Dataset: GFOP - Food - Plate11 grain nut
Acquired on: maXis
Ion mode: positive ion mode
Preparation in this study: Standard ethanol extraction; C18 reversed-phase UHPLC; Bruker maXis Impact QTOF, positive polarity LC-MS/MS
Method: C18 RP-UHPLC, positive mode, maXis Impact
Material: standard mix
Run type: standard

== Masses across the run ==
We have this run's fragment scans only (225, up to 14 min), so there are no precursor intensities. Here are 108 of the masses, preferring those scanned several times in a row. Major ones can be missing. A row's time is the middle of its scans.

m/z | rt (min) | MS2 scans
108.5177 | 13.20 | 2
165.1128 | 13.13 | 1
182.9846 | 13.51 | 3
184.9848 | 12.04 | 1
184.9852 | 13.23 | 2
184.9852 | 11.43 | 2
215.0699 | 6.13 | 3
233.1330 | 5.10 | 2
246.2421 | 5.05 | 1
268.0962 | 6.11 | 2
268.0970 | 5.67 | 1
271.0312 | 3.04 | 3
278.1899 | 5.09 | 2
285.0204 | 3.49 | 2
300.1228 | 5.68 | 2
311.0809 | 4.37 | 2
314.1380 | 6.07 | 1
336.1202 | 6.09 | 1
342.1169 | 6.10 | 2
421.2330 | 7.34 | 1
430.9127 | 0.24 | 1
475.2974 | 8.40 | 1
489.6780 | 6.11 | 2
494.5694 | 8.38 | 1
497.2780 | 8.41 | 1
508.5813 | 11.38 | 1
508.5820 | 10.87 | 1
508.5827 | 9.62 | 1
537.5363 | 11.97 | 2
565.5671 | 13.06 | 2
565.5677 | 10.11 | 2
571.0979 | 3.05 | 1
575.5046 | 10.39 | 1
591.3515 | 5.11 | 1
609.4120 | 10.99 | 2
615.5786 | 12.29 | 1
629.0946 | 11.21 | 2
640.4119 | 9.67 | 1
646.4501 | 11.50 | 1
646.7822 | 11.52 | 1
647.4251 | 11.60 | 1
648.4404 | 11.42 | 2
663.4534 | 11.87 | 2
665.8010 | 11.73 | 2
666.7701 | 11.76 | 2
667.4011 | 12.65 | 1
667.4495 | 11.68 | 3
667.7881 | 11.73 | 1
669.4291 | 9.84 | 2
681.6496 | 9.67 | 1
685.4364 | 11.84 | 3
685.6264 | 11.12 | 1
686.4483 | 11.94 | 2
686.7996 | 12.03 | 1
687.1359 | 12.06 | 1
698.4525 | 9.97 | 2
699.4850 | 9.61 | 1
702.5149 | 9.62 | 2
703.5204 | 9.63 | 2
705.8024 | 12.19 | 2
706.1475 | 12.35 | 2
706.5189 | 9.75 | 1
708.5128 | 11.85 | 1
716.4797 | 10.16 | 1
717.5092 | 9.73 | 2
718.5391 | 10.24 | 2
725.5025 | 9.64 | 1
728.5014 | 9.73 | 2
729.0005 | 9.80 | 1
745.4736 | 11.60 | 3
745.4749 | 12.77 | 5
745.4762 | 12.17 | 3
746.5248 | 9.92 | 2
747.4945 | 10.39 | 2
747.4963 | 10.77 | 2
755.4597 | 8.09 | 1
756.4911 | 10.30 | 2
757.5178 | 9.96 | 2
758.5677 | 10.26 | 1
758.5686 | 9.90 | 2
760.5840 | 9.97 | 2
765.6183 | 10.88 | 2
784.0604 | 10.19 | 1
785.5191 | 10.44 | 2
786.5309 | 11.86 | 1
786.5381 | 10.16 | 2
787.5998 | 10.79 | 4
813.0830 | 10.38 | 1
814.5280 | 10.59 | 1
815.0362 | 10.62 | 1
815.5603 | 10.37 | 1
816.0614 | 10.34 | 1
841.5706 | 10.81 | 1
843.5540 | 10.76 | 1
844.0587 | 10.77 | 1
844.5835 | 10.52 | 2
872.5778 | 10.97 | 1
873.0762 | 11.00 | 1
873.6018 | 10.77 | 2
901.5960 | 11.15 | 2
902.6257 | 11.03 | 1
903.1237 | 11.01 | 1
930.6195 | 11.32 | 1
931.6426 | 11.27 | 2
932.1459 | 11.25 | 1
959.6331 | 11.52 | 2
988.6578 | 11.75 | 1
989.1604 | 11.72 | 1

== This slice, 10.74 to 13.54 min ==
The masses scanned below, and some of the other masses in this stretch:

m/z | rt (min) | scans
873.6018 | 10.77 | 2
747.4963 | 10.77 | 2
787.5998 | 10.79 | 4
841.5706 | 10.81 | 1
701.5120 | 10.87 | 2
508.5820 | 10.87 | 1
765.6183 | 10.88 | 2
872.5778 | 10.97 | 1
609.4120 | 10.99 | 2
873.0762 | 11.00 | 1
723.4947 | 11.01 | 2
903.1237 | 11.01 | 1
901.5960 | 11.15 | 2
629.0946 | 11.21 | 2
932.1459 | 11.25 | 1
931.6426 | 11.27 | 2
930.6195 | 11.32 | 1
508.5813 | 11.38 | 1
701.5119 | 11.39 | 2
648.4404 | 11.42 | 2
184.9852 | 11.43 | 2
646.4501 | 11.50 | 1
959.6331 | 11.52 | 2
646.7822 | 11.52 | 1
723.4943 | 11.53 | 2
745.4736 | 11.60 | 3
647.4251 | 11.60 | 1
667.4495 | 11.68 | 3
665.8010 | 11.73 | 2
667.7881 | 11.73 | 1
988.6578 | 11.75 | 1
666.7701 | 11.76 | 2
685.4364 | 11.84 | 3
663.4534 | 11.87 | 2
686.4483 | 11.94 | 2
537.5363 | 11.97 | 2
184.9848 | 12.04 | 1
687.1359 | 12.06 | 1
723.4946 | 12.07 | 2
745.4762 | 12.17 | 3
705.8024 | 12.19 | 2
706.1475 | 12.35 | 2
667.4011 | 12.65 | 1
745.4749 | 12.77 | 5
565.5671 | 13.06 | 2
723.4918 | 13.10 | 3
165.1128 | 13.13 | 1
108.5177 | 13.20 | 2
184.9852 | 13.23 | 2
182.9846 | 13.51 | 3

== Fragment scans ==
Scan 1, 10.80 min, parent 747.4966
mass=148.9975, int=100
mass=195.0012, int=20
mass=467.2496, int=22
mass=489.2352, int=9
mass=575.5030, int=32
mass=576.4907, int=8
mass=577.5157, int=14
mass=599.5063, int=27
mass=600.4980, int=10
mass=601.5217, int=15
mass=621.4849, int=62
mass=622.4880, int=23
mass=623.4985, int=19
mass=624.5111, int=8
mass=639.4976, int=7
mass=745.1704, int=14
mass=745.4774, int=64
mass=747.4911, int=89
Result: Ion C41H73NaO8P+, likely [M+Na]+ of C41H73O8P; structure open.
Fragment ions: 148.9975 C2H7NaO4P+ | 577.5157 C35H70NaO4+ | 599.5063 C39H67O4+ | 601.5217 C39H69O4+ | 623.4985 C39H68NaO4+ | 747.4911 precursor

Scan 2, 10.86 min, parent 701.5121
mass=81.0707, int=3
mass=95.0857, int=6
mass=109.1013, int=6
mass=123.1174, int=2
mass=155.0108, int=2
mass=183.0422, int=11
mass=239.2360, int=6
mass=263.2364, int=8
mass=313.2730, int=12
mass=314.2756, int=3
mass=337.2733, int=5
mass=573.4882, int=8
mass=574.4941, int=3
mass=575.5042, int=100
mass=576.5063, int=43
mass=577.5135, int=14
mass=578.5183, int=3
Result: Ion C39H74O8P+, likely [M+H]+ of C39H73O8P; structure open.
Fragment ions: 95.0857 C7H11+ | 109.1013 C8H13+ | 183.0422 C5H12O5P+ | 239.2360 C16H31O+ | 263.2364 C18H31O+ | 313.2730 C19H37O3+ | 337.2733 C21H37O3+ | 573.4882 C37H65O4+ | 575.5042 C37H67O4+

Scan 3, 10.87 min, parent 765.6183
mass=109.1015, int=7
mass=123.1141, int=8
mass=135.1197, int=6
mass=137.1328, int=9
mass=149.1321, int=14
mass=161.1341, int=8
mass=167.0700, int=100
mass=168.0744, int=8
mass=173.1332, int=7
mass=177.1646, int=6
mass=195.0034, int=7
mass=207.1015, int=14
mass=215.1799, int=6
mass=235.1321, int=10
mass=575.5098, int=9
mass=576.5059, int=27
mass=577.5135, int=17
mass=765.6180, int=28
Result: Best ion formula, uncertain: C53H81O3+.
Fragment ions: 109.1015 C8H13+ | 137.1328 C10H17+ | 149.1321 C11H17+ | 167.0700 C9H11O3+ | 173.1332 C13H17+ | 177.1646 C13H21+ | 207.1015 C12H15O3+ | 215.1799 C16H23+ | 235.1321 C14H19O3+ | 765.6180 precursor
Candidates for C53H80O3 [M+H]+, with the chance of each: COc1cc(O)c(C)c(CC=C(C)CCC=C(C)CCC=C(C)CCC=C(C)CCC=C(C)CCC=C(C)CCC=C(C)CCC=C(C)C=CC=C(C)C)c1O (in silico), p=13% | none of these, p=87%

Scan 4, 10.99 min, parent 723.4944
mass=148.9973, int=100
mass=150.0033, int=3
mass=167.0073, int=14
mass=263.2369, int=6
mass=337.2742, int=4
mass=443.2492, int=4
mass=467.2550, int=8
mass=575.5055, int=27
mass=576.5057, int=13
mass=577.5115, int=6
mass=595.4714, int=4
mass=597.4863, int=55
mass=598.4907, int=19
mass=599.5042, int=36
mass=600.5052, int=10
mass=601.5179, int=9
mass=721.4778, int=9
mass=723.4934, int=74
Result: Best ion formula, uncertain: C39H73NaO8P+. This ion alone may not settle the call.
Fragment ions: 148.9973 C2H7NaO4P+ | 167.0073 C2H9NaO5P+ | 263.2369 C18H31O+ | 337.2742 C21H37O3+ | 467.2550 C23H41NaO6P+ | 575.5055 C37H67O4+ | 599.5042 C37H68NaO4+ | 601.5179 C37H70NaO4+ | 723.4934 precursor

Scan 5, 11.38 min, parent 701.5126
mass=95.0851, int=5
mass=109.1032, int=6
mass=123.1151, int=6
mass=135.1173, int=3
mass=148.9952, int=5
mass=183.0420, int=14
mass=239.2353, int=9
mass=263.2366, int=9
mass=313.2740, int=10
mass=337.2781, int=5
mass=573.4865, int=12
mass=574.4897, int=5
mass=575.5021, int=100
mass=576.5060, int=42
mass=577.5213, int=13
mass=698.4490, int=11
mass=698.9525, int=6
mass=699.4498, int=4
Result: Ion C39H74O8P+, likely [M+H]+ of C39H73O8P; structure open.
Fragment ions: 95.0851 C7H11+ | 183.0420 C5H12O5P+ | 263.2366 C18H31O+ | 313.2740 C19H37O3+ | 573.4865 C37H65O4+ | 575.5021 C37H67O4+ | 577.5213 C37H69O4+

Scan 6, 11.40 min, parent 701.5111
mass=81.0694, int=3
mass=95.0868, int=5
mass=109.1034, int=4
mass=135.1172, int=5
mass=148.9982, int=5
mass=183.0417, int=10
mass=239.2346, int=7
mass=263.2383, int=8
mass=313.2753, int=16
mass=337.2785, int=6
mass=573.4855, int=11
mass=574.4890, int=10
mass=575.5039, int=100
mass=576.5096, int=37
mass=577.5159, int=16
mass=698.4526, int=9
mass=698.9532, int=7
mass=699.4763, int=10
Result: Ion C39H74O8P+, likely [M+H]+ of C39H73O8P; structure open.
Fragment ions: 135.1172 C10H15+ | 183.0417 C5H12O5P+ | 263.2383 C18H31O+ | 313.2753 C19H37O3+ | 573.4855 C37H65O4+ | 575.5039 C37H67O4+

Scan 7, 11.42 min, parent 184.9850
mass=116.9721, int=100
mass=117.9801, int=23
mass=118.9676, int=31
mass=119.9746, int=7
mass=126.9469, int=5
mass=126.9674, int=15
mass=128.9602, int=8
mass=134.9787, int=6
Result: Likely inorganic or metal-containing ion.

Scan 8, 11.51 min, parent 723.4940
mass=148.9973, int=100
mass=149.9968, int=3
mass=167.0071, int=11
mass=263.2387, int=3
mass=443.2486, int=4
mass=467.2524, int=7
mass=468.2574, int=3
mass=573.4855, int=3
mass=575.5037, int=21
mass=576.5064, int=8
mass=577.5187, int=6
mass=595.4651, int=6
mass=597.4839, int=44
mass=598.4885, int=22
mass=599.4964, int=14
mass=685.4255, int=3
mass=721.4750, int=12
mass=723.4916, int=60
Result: Tentatively CCCCCC=CCC=CCCCCCCCC(=O)OCC(COP(=O)(O)OCC)OC(=O)CCCCCCCCCCCCCCC or a related isomer (C39H73O8P, [M+Na]+).
Fragment ions: 148.9973 C2H7NaO4P+ | 467.2524 C23H41NaO6P+ | 723.4916 precursor

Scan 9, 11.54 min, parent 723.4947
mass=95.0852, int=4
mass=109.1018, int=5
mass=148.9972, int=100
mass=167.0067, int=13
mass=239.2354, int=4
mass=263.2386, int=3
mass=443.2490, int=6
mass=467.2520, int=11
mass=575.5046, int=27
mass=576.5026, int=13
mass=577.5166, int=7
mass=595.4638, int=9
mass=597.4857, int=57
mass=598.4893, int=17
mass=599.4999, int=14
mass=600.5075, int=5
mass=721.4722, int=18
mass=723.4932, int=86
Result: Tentatively CCCCCC=CCC=CCCCCCCCC(=O)OCC(COP(=O)(O)OCC)OC(=O)CCCCCCCCCCCCCCC or a related isomer (C39H73O8P, [M+Na]+). Class: Glycerophospholipids.
Fragment ions: 109.1018 C8H13+ | 148.9972 C2H7NaO4P+ | 467.2520 C23H41NaO6P+ | 575.5046 C37H67O4+ | 577.5166 C35H70NaO4+ | 599.4999 C37H68NaO4+ | 723.4932 precursor

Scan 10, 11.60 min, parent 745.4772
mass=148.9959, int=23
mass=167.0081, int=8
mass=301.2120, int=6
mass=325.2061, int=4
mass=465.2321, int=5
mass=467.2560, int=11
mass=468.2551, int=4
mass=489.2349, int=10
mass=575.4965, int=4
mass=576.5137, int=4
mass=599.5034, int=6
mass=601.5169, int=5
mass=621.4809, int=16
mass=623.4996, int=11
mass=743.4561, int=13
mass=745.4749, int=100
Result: Best ion formula, uncertain: C41H71NaO8P+. This ion alone may not settle the call.

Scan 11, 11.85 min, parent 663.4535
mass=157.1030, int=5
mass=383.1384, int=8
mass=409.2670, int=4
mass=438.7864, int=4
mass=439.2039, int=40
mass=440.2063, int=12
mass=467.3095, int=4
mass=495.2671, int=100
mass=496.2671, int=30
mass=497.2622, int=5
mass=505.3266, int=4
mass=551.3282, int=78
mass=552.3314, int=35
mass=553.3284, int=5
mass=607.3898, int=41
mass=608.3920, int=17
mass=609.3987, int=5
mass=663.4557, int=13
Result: C42H63O4P, seen as [M+H]+. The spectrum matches Tris(2,4-di-tert-butylphenyl)phosphate, CC(C)(C)c1ccc(OP(=O)(Oc2ccc(C(C)(C)C)cc2C(C)(C)C)Oc2ccc(C(C)(C)C)cc2C(C)(C)C)c(C(C)(C)C)c1 (MSI level 2).
Fragment ions: 439.2039 C26H32O4P+ | 495.2671 C30H40O4P+ | 551.3282 C34H48O4P+ | 607.3898 C38H56O4P+ loss of C4H8 | 663.4557 precursor

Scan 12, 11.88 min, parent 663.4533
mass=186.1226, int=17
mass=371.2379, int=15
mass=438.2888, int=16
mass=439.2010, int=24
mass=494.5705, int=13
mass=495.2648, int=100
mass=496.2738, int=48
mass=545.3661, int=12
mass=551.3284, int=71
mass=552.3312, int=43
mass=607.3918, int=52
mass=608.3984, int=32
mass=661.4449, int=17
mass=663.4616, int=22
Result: [M+H]+ of C42H63O4P. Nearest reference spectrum Tris(2,4-di-tert-butylphenyl)phosphate, CC(C)(C)c1cc(C(C)(C)C)ccc1OP(=O)(Oc1ccc(C(C)(C)C)cc1C(C)(C)C)Oc1ccc(C(C)(C)C)cc1C(C)(C)C; the fit is partial, so an isomer is as likely.
Fragment ions: 495.2648 C30H40O4P+ | 496.2738 C30H41O4P+• | 551.3284 C34H48O4P+ | 607.3918 C38H56O4P+ loss of C4H8 | 608.3984 C38H57O4P+• | 663.4616 precursor

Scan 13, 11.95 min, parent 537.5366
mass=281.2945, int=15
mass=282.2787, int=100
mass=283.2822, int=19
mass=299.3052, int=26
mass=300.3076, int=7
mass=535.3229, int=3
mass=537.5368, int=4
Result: Tentatively N-[2-(hexadecanoylamino)ethyl]hexadecanamide, CCCCCCCCCCCCCCCC(=O)NCCNC(=O)CCCCCCCCCCCCCCC or a related isomer (C34H68N2O2, [M+H]+).
Fragment ions: 281.2945 C18H37N2+ | 282.2787 C18H36NO+ | 299.3052 C18H39N2O+ | 537.5368 precursor

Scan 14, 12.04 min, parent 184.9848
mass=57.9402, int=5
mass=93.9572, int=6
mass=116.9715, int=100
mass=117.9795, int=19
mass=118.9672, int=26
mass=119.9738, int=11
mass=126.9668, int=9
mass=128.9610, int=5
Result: Likely inorganic or metal-containing ion.

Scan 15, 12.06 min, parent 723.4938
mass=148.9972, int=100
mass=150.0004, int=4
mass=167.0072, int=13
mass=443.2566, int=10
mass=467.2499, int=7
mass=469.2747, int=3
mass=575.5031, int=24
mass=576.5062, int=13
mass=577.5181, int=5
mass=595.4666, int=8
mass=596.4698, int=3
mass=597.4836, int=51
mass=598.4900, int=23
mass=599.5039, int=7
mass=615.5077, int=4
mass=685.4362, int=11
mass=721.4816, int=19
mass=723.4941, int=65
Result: Tentatively CCCCCC=CCC=CCCCCCCCC(=O)OCC(COP(=O)(O)OCC)OC(=O)CCCCCCCCCCCCCCC or a related isomer (C39H73O8P, [M+Na]+). Class: Glycerophospholipids.
Fragment ions: 148.9972 C2H7NaO4P+ | 167.0072 C2H9NaO5P+ | 443.2566 C23H40O6P+ | 599.5039 C37H68NaO4+ | 723.4941 precursor

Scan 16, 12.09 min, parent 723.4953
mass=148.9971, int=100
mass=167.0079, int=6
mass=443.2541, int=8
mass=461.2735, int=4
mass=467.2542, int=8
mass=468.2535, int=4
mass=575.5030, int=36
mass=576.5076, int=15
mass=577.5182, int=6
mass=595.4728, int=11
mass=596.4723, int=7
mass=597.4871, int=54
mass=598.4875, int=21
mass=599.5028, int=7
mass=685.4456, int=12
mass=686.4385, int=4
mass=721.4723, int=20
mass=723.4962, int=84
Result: Tentatively CCCCCC=CCC=CCCCCCCCC(=O)OCC(COP(=O)(O)OCC)OC(=O)CCCCCCCCCCCCCCC or a related isomer (C39H73O8P, [M+Na]+). Class: Glycerophospholipids.
Fragment ions: 148.9971 C2H7NaO4P+ | 167.0079 C2H9NaO5P+ | 467.2542 C23H41NaO6P+ | 599.5028 C37H68NaO4+ | 723.4962 precursor

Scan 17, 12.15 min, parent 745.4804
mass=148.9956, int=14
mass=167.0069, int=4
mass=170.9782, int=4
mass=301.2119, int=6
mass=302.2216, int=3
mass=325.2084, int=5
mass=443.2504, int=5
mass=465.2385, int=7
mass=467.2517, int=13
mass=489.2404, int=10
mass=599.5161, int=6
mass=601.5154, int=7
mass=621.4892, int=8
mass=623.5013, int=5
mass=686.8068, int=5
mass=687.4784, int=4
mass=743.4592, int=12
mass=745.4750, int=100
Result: Best ion formula, uncertain: C41H71NaO8P+. A better scan would help confirm this.

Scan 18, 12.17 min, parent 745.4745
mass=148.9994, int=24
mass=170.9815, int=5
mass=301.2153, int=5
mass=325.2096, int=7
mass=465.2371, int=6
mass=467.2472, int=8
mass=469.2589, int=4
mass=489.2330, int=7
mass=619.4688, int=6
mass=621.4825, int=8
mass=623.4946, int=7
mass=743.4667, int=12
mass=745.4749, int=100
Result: Ion C41H71NaO8P+, likely [M+Na]+ of C41H71O8P; structure open. A better scan would help confirm this.
Fragment ions: 170.9815 C4H5NaO4P+ | 465.2371 C23H39NaO6P+ | 745.4749 precursor

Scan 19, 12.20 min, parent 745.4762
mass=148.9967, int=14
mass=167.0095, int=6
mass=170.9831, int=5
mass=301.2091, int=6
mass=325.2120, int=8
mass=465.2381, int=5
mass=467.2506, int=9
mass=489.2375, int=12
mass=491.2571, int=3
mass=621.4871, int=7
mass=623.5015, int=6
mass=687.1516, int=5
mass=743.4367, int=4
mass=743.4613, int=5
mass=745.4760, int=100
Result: Ion C41H71NaO8P+, likely [M+Na]+ of C41H71O8P; structure open. A better scan would help confirm this.
Fragment ions: 148.9967 C2H7NaO4P+ | 465.2381 C23H39NaO6P+ | 489.2375 C25H39NaO6P+ | 491.2571 C27H40O6P+ | 621.4871 C39H66NaO4+ | 623.5015 C39H68NaO4+ | 745.4760 precursor

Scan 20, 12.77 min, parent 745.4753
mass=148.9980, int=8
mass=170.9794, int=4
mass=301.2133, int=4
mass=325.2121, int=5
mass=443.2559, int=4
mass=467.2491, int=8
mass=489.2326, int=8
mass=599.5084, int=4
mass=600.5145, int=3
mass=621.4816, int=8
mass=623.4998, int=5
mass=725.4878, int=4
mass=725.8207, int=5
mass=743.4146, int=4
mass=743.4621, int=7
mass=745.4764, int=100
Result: Best ion formula, uncertain: C41H71NaO8P+. A better scan would help confirm this.

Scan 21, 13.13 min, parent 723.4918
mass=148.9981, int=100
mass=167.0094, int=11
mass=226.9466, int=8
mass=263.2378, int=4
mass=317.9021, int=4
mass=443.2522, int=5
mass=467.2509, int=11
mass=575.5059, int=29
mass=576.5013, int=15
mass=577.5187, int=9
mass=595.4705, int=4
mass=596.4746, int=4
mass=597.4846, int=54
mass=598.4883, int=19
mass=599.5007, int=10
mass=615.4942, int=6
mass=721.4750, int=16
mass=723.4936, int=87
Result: Tentatively CCCCCC=CCC=CCCCCCCCC(=O)OCC(COP(=O)(O)OCC)OC(=O)CCCCCCCCCCCCCCC or a related isomer (C39H73O8P, [M+Na]+).
Fragment ions: 148.9981 C2H7NaO4P+ | 443.2522 C21H41NaO6P+ | 575.5059 C37H67O4+ | 599.5007 C37H68NaO4+ | 615.4942 C37H68NaO5+ | 723.4936 precursor

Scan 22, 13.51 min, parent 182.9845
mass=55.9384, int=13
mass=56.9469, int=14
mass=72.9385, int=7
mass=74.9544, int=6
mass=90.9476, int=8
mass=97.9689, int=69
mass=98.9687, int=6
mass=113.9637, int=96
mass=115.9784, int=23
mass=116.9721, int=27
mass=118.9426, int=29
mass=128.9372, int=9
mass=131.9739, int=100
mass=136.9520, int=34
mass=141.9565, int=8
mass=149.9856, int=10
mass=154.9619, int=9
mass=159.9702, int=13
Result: Likely inorganic or metal-containing ion.

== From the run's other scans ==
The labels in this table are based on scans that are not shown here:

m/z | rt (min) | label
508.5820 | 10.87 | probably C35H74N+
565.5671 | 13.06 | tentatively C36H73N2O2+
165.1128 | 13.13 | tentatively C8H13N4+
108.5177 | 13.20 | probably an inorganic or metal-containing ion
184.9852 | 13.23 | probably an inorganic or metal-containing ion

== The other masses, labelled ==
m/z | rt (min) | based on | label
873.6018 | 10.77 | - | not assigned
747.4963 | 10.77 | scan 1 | probably C41H73O8P [M+Na]+
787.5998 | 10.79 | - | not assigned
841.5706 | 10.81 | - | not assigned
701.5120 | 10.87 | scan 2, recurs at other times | probably C39H73O8P [M+H]+ (perhaps background, or a peak's tail)
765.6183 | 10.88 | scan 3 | tentatively C53H81O3+
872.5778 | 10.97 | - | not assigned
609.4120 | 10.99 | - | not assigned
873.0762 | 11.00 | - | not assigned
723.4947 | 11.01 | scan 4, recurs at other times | tentatively C39H73NaO8P+ (perhaps background, or a peak's tail)
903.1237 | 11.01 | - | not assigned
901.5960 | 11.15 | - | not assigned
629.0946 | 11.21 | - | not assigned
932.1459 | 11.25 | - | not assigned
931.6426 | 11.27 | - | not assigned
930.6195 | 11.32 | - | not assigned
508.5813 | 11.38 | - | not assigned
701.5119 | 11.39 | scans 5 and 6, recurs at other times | probably C39H73O8P [M+H]+ (perhaps background, or a peak's tail)
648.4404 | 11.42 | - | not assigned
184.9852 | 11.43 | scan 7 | probably an inorganic or metal-containing ion
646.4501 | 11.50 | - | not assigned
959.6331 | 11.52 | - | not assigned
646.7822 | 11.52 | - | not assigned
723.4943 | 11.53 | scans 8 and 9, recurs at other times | tentatively CCCCCC=CCC=CCCCCCCCC(=O)OCC(COP(=O)(O)OCC)OC(=O)CCCCCCCCCCCCCCC or an isomer, C39H73O8P [M+Na]+ (perhaps background, or a peak's tail)
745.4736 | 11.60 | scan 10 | tentatively C41H71NaO8P+
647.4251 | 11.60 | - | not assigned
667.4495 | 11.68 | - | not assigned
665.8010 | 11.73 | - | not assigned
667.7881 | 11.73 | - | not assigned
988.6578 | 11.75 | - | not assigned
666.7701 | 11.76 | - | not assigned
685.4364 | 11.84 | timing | probably [M+Na]+ of the molecule that gives 663.4534 (putatively Tris(2,4-di-tert-butylphenyl)phosphate), usually a lab contaminant
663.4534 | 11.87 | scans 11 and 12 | putatively Tris(2,4-di-tert-butylphenyl)phosphate, C42H63O4P [M+H]+, usually a lab contaminant
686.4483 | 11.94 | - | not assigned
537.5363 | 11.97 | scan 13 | tentatively N-[2-(hexadecanoylamino)ethyl]hexadecanamide or an isomer, C34H68N2O2 [M+H]+, usually a lab contaminant
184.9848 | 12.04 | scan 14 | probably an inorganic or metal-containing ion
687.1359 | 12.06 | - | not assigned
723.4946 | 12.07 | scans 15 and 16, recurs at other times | tentatively CCCCCC=CCC=CCCCCCCCC(=O)OCC(COP(=O)(O)OCC)OC(=O)CCCCCCCCCCCCCCC or an isomer, C39H73O8P [M+Na]+ (perhaps background, or a peak's tail)
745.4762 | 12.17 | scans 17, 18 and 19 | probably C41H71O8P [M+Na]+
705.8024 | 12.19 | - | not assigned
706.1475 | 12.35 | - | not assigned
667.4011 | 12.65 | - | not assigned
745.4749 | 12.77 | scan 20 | tentatively C41H71NaO8P+
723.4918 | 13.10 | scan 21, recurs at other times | tentatively CCCCCC=CCC=CCCCCCCCC(=O)OCC(COP(=O)(O)OCC)OC(=O)CCCCCCCCCCCCCCC or an isomer, C39H73O8P [M+Na]+ (perhaps background, or a peak's tail)
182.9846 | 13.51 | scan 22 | probably an inorganic or metal-containing ion

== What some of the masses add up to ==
- At 11.87 min, 2 masses probably come from one molecule, putatively Tris(2,4-di-tert-butylphenyl)phosphate (C42H63O4P), usually a lab contaminant: 663.4534 [M+H]+ and 685.4364 [M+Na]+.